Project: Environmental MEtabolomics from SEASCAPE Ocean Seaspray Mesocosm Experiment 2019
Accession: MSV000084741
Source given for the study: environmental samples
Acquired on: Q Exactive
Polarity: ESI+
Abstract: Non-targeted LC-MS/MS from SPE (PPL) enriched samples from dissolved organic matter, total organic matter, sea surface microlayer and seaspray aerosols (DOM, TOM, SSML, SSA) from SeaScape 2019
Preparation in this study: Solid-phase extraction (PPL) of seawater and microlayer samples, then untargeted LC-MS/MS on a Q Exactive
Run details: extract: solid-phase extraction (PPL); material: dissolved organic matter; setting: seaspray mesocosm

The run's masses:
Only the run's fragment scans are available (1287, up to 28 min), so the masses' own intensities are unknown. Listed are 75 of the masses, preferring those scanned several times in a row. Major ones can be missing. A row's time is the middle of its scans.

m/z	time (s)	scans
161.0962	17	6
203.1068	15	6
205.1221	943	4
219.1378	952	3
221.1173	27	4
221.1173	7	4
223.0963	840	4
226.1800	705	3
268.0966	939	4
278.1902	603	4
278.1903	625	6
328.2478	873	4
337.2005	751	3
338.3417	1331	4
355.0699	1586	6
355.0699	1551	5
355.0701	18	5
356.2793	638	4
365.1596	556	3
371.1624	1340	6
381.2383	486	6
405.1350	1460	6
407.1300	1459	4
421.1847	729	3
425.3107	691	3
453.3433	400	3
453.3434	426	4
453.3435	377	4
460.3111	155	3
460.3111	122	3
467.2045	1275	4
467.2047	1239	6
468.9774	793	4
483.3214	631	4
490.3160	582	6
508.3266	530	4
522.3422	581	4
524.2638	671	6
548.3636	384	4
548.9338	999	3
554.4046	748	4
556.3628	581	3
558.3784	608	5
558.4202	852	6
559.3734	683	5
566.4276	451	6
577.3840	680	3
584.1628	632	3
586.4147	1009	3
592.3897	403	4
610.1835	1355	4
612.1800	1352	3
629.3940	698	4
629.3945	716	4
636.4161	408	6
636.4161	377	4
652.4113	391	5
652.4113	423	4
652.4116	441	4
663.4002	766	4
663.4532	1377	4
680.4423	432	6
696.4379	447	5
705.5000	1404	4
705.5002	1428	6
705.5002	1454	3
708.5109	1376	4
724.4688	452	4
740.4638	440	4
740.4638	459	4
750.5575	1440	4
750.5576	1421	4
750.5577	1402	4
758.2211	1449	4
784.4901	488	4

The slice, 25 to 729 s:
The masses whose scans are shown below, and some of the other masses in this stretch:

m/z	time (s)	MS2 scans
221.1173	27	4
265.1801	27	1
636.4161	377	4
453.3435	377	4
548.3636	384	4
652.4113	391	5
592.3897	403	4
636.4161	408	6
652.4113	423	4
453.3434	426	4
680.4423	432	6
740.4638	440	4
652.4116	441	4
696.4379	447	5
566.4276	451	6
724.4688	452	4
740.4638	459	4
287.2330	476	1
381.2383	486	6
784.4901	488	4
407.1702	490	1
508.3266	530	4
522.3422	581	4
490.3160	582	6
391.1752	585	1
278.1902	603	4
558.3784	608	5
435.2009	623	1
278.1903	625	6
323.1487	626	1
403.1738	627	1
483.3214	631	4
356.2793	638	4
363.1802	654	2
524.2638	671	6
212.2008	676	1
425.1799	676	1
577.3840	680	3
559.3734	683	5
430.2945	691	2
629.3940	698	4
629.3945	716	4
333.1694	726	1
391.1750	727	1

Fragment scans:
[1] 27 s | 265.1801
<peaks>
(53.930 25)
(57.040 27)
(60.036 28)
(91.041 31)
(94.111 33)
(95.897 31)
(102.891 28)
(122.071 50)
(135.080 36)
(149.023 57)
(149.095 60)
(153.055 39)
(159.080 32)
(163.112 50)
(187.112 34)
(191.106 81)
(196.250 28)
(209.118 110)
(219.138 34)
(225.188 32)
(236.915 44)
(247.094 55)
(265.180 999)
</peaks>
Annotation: Ion formula probably C16H25O3+.

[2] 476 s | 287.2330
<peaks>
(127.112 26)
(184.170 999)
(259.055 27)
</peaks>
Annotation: Ion formula probably C15H31N2O3+. Confidence 0.67. Likely class: Carboxylic acids and derivatives.
Annotated peaks: 184.170: C11H22NO+ (loss of C4H9NO2)
Structure candidates for C15H30N2O3 [M+H]+, most likely first: carboxymethyl-dimethyl-[3-(octanoylamino)propyl]azanium, CCCCCCCC(=O)NCCC[N+](C)(C)CC(=O)[O-]: 0.49 | something else: 0.51

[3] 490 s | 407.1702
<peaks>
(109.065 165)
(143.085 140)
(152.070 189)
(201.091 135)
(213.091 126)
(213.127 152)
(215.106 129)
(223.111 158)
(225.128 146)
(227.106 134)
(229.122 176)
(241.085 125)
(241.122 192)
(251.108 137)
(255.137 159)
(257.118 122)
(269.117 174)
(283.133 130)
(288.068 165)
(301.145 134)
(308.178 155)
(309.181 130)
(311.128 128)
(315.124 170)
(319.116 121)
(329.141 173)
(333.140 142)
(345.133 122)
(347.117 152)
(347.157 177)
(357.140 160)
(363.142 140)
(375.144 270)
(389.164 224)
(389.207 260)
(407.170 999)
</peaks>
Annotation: Likely formula C21H26O8 ([M+H]+, ion C21H27O8+). Confidence 0.77.
Annotated peaks: 407.170: C21H27O8+ (precursor) | 375.144: C20H23O7+ (loss of CH4O) | 363.142: C19H23O7+ (loss of C2H4O) | 345.133: C19H21O6+ (loss of C2H6O2) | 319.116: C17H19O6+ (loss of C4H8O2) | 311.128: C19H19O4+ | 283.133: C18H19O3+ (loss of C3H8O5) | 269.117: C17H17O3+ (loss of C4H10O5) | 257.118: C16H17O3+ (loss of C5H10O5) | 255.137: C17H19O2+ (loss of C4H8O6) | 241.122: C16H17O2+ (loss of C5H10O6) | 241.085: C15H13O3+ (loss of C6H14O5) | 229.122: C15H17O2+ (loss of C6H10O6) | 227.106: C15H15O2+ (loss of C6H12O6) | 223.111: C16H15O+ (loss of C5H12O7) | 215.106: C14H15O2+ (loss of C7H12O6) | 213.127: C15H17O+ (loss of C6H10O7) | 213.091: C14H13O2+ (loss of C7H14O6) | 201.091: C13H13O2+ | 143.085: C11H11+ | 109.065: C7H9O+
Structure candidates for C21H26O8 [M+H]+, most likely first: Ailantinol A, COC(=O)C(C)C1CC(=O)OC2CC3C(C)=CC(=O)C(O)C3(C)C3C(=O)OCC213: 0.21 | C=C(C)C(CC(=O)OC)C1=CC2C(=O)OC3CC(C)(O)C(C32)C12OC(=O)CC2O: 0.07 | something else: 0.72

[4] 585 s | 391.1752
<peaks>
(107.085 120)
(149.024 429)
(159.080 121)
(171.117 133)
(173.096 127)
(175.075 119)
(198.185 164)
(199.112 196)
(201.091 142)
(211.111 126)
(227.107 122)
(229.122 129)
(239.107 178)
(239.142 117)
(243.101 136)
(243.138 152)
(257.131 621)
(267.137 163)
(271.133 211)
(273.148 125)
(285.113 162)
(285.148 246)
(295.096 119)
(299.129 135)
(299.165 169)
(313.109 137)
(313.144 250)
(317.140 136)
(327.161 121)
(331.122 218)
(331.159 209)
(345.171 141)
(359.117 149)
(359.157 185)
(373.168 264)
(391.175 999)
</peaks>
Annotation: Likely formula C21H26O7 ([M+H]+, ion C21H27O7+). Confidence 0.88.
Annotated peaks: 391.175: C21H27O7+ (precursor) | 299.165: C19H23O3+ (loss of C2H4O4) | 295.096: C18H15O4+ | 285.148: C18H21O3+ (loss of C3H6O4) | 273.148: C17H21O3+ (loss of C4H6O4) | 271.133: C17H19O3+ (loss of C4H8O4) | 267.137: C18H19O2+ (loss of C3H8O5) | 243.138: C16H19O2+ (loss of C5H8O5) | 243.101: C15H15O3+ (loss of C6H12O4) | 239.142: C17H19O+ (loss of C4H8O6) | 239.107: C16H15O2+ (loss of C5H12O5) | 229.122: C15H17O2+ (loss of C6H10O5) | 227.107: C15H15O2+ (loss of C6H12O5) | 211.111: C15H15O+ (loss of C6H12O6) | 201.091: C13H13O2+ (loss of C8H14O5) | 199.112: C14H15O+ (loss of C7H12O6) | 175.075: C11H11O2+ | 173.096: C12H13O+ | 171.117: C13H15+ | 159.080: C11H11O+ | 149.024: C8H5O3+ | 107.085: C8H11+
Structure candidates for C21H26O7 [M+H]+, most likely first: Salvinorin B, COC(=O)C1CC(O)C(=O)C2C1(C)CCC1C(=O)OC(c3ccoc3)CC12C: 0.47 | something else: 0.53

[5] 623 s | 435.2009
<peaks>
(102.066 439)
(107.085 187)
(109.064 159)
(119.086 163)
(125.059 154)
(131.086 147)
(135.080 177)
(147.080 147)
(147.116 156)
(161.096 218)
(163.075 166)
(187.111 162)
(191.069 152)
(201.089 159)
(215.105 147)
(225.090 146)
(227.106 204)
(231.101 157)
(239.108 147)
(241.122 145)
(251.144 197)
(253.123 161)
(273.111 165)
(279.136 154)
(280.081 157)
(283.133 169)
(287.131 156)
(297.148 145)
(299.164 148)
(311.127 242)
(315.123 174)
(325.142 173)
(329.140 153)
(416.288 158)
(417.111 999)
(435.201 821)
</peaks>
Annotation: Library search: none. No formula scored well. Fragments with one fitting formula: 147.116 C11H15+, 135.080 C9H11O+, 131.086 C10H11+, 125.059 C7H9O2+, 119.086 C9H11+, 109.064 C7H9O+, 107.085 C8H11+, 102.066 C3H8N3O+.

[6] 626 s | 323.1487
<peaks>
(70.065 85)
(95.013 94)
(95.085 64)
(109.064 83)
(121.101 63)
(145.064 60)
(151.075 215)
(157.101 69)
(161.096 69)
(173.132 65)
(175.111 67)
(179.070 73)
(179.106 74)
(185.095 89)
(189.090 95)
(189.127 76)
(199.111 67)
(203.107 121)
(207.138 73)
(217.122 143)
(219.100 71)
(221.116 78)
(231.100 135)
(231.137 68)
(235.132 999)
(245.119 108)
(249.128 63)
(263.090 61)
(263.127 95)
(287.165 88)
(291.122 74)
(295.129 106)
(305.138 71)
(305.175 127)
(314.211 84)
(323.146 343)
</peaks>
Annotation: Likely formula C17H22O6 ([M+H]+, ion C17H23O6+). Confidence 0.74.
Annotated peaks: 323.146: C17H23O6+ (precursor) | 305.138: C17H21O5+ (loss of H2O) | 291.122: C16H19O5+ (loss of CH4O) | 263.127: C15H19O4+ (loss of C2H4O2) | 263.090: C14H15O5+ (loss of C3H8O) | 235.132: C14H19O3+ (loss of C3H4O3) | 231.137: C15H19O2+ (loss of C2H4O4) | 221.116: C13H17O3+ (loss of C4H6O3) | 219.100: C13H15O3+ (loss of C4H8O3) | 217.122: C14H17O2+ (loss of C3H6O4) | 207.138: C13H19O2+ (loss of C4H4O4) | 203.107: C13H15O2+ (loss of C4H8O4) | 199.111: C14H15O+ (loss of C3H8O5) | 189.127: C13H17O+ (loss of C4H6O5) | 189.090: C12H13O2+ (loss of C5H10O4) | 185.095: C13H13O+ (loss of C4H10O5) | 179.106: C11H15O2+ (loss of C6H8O4) | 179.070: C10H11O3+ (loss of C7H12O3) | 175.111: C12H15O+ (loss of C5H8O5) | 173.132: C13H17+ (loss of C4H6O6) | 161.096: C11H13O+ (loss of C6H10O5) | 157.101: C12H13+ (loss of C5H10O6) | 151.075: C9H11O2+ (loss of C8H12O4) | 145.064: C10H9O+ (loss of C7H14O5) | 121.101: C9H13+ | 109.064: C7H9O+ | 95.085: C7H11+ | 95.013: C5H3O2+

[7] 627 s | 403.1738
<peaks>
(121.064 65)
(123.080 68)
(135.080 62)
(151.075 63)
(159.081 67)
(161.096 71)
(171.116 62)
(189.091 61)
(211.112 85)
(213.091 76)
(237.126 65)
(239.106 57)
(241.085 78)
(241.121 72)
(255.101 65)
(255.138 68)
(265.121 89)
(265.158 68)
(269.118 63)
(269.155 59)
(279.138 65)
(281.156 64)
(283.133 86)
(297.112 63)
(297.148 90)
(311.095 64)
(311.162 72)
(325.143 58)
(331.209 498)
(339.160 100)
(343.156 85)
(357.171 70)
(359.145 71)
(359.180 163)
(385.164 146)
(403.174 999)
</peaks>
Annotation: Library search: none. No formula scored well. Mass differences fit C6H10O5 to 241.121. Fragments with one fitting formula: 171.116 C13H15+, 135.080 C9H11O+, 123.080 C8H11O+, 121.064 C8H9O+.

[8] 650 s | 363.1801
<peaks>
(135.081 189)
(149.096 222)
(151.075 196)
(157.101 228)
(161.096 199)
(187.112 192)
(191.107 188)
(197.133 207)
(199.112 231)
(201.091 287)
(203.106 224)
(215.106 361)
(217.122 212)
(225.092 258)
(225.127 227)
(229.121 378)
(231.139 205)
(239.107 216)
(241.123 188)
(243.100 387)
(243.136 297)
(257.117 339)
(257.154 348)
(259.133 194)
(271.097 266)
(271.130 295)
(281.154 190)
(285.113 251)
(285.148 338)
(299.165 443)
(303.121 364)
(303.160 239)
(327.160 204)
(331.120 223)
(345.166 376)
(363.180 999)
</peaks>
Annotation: Likely formula C20H26O6 ([M+H]+, ion C20H27O6+). Confidence 0.92.
Annotated peaks: 363.180: C20H27O6+ (precursor) | 303.160: C18H23O4+ (loss of C2H4O2) | 303.121: C17H19O5+ (loss of C3H8O) | 299.165: C19H23O3+ (loss of CH2O2 + H2O) | 285.148: C18H21O3+ (loss of C2H6O3) | 259.133: C16H19O3+ (loss of C4H8O3) | 257.154: C17H21O2+ (loss of C3H6O4) | 257.117: C16H17O3+ (loss of C4H10O3) | 229.121: C15H17O2+ (loss of C5H10O4) | 225.127: C16H17O+ (loss of C4H10O5) | 217.122: C14H17O2+ (loss of C6H10O4) | 215.106: C14H15O2+ (loss of C6H12O4) | 203.106: C13H15O2+ (loss of C7H12O4) | 201.091: C13H13O2+ (loss of C7H14O4) | 199.112: C14H15O+ (loss of C6H12O5) | 197.133: C15H17+ (loss of C5H10O6) | 191.107: C12H15O2+ (loss of C8H12O4) | 187.112: C13H15O+ (loss of C7H12O5) | 161.096: C11H13O+ | 157.101: C12H13+ | 151.075: C9H11O2+ | 149.096: C10H13O+ | 135.081: C9H11O+

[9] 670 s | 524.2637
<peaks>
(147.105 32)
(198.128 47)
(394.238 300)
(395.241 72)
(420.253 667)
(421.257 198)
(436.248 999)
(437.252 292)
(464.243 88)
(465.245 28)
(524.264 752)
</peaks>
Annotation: Ion formula probably C30H38NO7+. Confidence 0.69.
Annotated peaks: 524.264: C30H38NO7+ (precursor) | 464.243: C28H34NO5+ (loss of C2H4O2) | 436.248: C27H34NO4+ (loss of C3H4O3) | 420.253: C27H34NO3+ (loss of C3H4O4) | 394.238: C25H32NO3+ (loss of C5H6O4) | 198.128: C14H16N+

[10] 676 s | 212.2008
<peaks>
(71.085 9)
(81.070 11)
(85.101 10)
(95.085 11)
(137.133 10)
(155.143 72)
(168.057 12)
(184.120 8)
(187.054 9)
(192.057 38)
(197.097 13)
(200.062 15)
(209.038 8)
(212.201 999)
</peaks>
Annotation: Ion formula C13H26NO+; adduct and structure open. Confidence 1.00.
Annotated peaks: 212.201: C13H26NO+ (precursor) | 155.143: C10H19O+ (loss of C3H7N) | 137.133: C10H17+ (loss of C3H9NO) | 95.085: C7H11+ (loss of C6H15NO) | 85.101: C6H13+ (loss of C7H13NO) | 81.070: C6H9+ (loss of C7H17NO) | 71.085: C5H11+ (loss of C8H15NO)

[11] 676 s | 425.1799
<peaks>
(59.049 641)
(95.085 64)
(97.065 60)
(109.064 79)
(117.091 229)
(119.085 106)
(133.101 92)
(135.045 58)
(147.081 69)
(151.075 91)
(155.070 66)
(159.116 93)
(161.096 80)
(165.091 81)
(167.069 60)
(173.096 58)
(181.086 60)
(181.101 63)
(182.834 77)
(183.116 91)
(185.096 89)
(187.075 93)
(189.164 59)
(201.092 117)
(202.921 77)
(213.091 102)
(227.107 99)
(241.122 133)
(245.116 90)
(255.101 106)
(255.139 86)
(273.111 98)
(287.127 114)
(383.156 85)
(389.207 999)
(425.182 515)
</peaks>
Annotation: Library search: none. No formula scored well. Fragments with one fitting formula: 165.091 C10H13O2+, 159.116 C12H15+, 155.070 C8H11O3+, 133.101 C10H13+, 117.091 C6H13O2+, 109.064 C7H9O+, 97.065 C6H9O+, 95.085 C7H11+, 59.049 C3H7O+.

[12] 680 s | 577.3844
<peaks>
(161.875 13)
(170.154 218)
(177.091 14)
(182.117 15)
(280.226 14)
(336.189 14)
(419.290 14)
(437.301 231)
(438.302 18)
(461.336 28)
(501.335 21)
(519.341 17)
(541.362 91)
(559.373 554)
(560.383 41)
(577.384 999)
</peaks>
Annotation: Ion formula probably C32H53N2O7+. Confidence 0.66.
Annotated peaks: 577.384: C32H53N2O7+ (precursor) | 559.373: C32H51N2O6+ (loss of H2O) | 541.362: C32H49N2O5+ (loss of 2 H2O) | 461.336: C27H45N2O4+ (loss of C5H8O3) | 437.301: C24H41N2O5+ (loss of C8H12O2) | 170.154: C10H20NO+

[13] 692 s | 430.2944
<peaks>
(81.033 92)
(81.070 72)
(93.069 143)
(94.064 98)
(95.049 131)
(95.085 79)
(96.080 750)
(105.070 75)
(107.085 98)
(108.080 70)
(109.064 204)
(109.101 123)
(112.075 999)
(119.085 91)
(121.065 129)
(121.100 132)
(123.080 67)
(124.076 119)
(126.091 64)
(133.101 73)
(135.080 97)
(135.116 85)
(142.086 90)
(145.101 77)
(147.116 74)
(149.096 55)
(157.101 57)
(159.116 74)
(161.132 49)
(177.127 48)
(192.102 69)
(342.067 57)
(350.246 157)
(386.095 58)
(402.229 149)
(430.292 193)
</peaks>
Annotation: Ion formula C26H40NO4+; adduct and structure open. Confidence 1.00.
Annotated peaks: 430.292: C26H40NO4+ (precursor) | 350.246: C24H32NO+ | 192.102: C11H14NO2+ | 177.127: C12H17O+ | 161.132: C12H17+ | 159.116: C12H15+ | 157.101: C12H13+ | 149.096: C10H13O+ | 147.116: C11H15+ | 145.101: C11H13+ | 142.086: C7H12NO2+ | 135.116: C10H15+ | 135.080: C9H11O+ | 133.101: C10H13+ | 126.091: C7H12NO+ | 124.076: C7H10NO+ | 123.080: C8H11O+ | 121.100: C9H13+ | 121.065: C8H9O+ | 119.085: C9H11+ | 112.075: C6H10NO+ | 109.101: C8H13+ | 109.064: C7H9O+ | 108.080: C7H10N+ | 107.085: C8H11+ | 105.070: C8H9+ | 96.080: C6H10N+ | 95.085: C7H11+ | 95.049: C6H7O+ | 94.064: C6H8N+ | 93.069: C7H9+ | 81.070: C6H9+ | 81.033: C5H5O+

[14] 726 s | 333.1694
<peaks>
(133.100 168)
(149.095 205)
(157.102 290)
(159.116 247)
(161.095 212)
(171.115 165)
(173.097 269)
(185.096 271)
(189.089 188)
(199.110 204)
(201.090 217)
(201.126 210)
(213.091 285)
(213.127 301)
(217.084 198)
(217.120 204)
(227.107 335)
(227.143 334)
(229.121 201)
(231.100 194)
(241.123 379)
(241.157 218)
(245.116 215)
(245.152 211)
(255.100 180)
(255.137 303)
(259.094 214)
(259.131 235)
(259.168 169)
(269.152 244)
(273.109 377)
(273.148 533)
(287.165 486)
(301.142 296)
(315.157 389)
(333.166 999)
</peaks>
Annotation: Ion formula C19H25O5+; adduct and structure open. Confidence 1.00.
Annotated peaks: 333.166: C19H25O5+ (precursor) | 301.142: C18H21O4+ (loss of CH4O) | 287.165: C18H23O3+ (loss of CH2O2) | 273.148: C17H21O3+ (loss of C2H4O2) | 269.152: C18H21O2+ (loss of CH2O2 + H2O) | 255.137: C17H19O2+ (loss of C2H6O3) | 255.100: C16H15O3+ | 241.123: C16H17O2+ (loss of C3H8O3) | 229.121: C15H17O2+ (loss of C4H8O3) | 227.143: C16H19O+ (loss of C3H6O4) | 227.107: C15H15O2+ (loss of C4H10O3) | 213.127: C15H17O+ (loss of C4H8O4) | 213.091: C14H13O2+ (loss of C5H12O3) | 201.090: C13H13O2+ (loss of C6H12O3) | 185.096: C13H13O+ (loss of C6H12O4) | 173.097: C12H13O+ (loss of C7H12O4) | 161.095: C11H13O+ (loss of C8H12O4) | 159.116: C12H15+ (loss of C7H10O5) | 157.102: C12H13+ (loss of C7H12O5) | 149.095: C10H13O+ (loss of C9H12O4)

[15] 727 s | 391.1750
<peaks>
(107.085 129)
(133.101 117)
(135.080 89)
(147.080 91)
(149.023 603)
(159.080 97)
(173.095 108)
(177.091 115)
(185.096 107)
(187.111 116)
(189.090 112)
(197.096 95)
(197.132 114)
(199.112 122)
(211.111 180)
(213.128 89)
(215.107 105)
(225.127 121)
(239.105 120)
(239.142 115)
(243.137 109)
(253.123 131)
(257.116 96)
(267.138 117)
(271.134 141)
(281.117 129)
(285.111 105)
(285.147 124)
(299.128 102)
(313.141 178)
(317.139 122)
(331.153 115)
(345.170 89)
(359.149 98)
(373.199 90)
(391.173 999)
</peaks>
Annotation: Likely formula C21H26O7 ([M+H]+, ion C21H27O7+). Confidence 1.00.
Annotated peaks: 391.173: C21H27O7+ (precursor) | 359.149: C20H23O6+ (loss of CH4O) | 345.170: C20H25O5+ (loss of CH2O2) | 331.153: C19H23O5+ (loss of C2H4O2) | 317.139: C18H21O5+ (loss of C3H6O2) | 299.128: C18H19O4+ (loss of C3H8O3) | 285.147: C18H21O3+ (loss of C3H6O4) | 285.111: C17H17O4+ (loss of C4H10O3) | 281.117: C18H17O3+ | 267.138: C18H19O2+ (loss of C3H8O5) | 253.123: C17H17O2+ (loss of C4H10O5) | 243.137: C16H19O2+ (loss of C5H8O5) | 239.142: C17H19O+ (loss of C4H8O6) | 225.127: C16H17O+ (loss of C5H10O6) | 215.107: C14H15O2+ (loss of C7H12O5) | 211.111: C15H15O+ (loss of C6H12O6) | 199.112: C14H15O+ (loss of C7H12O6) | 197.132: C15H17+ (loss of C6H10O7) | 197.096: C14H13O+ (loss of C7H14O6) | 189.090: C12H13O2+ | 187.111: C13H15O+ | 185.096: C13H13O+ | 177.091: C11H13O2+ | 173.095: C12H13O+ | 159.080: C11H11O+ | 149.023: C8H5O3+ | 147.080: C10H11O+ | 135.080: C9H11O+ | 133.101: C10H13+ | 107.085: C8H11+
Structure candidates for C21H26O7 [M+H]+, most likely first: Salvinorin B, COC(=O)C1CC(O)C(=O)C2C1(C)CCC1C(=O)OC(c3ccoc3)CC12C: 0.34 | C=C1CC23CC1(O)CCC2C12C=COC(O1)C(C)(C(=O)OC)C2C3C(=O)OC: 0.09 | COC1C(=O)C=C(C)C2CC3OC(=O)CC4C(C)C(=O)C5(O)OCC34C5C21C: 0.06 | COC1=CCC2CC3OC(=O)CC4(O)C(C)=C(OC)C(=O)C(C2(C)C1=O)C34C (in silico): 0.03 | COC(=O)CC1C(C)C(=O)OC2CC3C(C)=CC(=O)CC3(C)C3C(=O)OCC213 (in silico): 0.03 | something else: 0.45

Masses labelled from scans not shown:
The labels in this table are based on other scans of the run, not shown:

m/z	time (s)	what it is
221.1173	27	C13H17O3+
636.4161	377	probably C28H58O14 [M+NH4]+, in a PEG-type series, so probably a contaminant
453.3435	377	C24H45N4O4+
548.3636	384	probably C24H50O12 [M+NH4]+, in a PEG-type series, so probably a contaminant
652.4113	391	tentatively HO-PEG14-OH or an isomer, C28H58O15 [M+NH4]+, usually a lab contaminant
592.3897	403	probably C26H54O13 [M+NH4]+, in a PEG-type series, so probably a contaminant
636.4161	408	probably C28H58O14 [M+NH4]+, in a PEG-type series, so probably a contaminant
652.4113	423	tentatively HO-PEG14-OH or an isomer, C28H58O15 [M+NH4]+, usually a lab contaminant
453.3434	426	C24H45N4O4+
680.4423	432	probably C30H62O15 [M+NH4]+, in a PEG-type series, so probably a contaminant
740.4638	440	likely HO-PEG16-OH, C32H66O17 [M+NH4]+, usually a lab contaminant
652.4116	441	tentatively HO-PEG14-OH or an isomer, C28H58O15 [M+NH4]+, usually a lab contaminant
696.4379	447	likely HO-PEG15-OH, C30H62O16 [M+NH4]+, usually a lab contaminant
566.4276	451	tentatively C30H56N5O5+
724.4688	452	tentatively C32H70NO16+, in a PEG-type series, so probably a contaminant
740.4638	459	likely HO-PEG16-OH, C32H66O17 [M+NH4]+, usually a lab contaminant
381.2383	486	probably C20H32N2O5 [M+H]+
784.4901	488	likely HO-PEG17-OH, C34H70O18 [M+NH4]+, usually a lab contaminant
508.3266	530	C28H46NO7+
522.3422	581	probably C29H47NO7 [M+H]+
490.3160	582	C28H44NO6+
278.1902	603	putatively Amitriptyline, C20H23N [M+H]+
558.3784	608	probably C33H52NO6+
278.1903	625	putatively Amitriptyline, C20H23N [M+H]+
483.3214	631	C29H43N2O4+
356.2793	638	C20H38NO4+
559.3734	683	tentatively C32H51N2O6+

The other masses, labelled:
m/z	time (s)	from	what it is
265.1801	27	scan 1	tentatively C16H25O3+
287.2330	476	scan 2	tentatively C15H31N2O3+
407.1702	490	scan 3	probably C21H26O8 [M+H]+
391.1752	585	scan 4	probably C21H26O7 [M+H]+
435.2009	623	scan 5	not assigned
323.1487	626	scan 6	probably C17H22O6 [M+H]+
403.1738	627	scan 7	not assigned
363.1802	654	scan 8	probably C20H26O6 [M+H]+
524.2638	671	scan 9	tentatively C30H38NO7+
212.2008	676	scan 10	C13H26NO+
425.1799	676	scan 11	not assigned
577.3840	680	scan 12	tentatively C32H53N2O7+
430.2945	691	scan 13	C26H40NO4+
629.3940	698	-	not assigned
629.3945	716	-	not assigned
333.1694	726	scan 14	C19H25O5+
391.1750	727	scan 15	probably C21H26O7 [M+H]+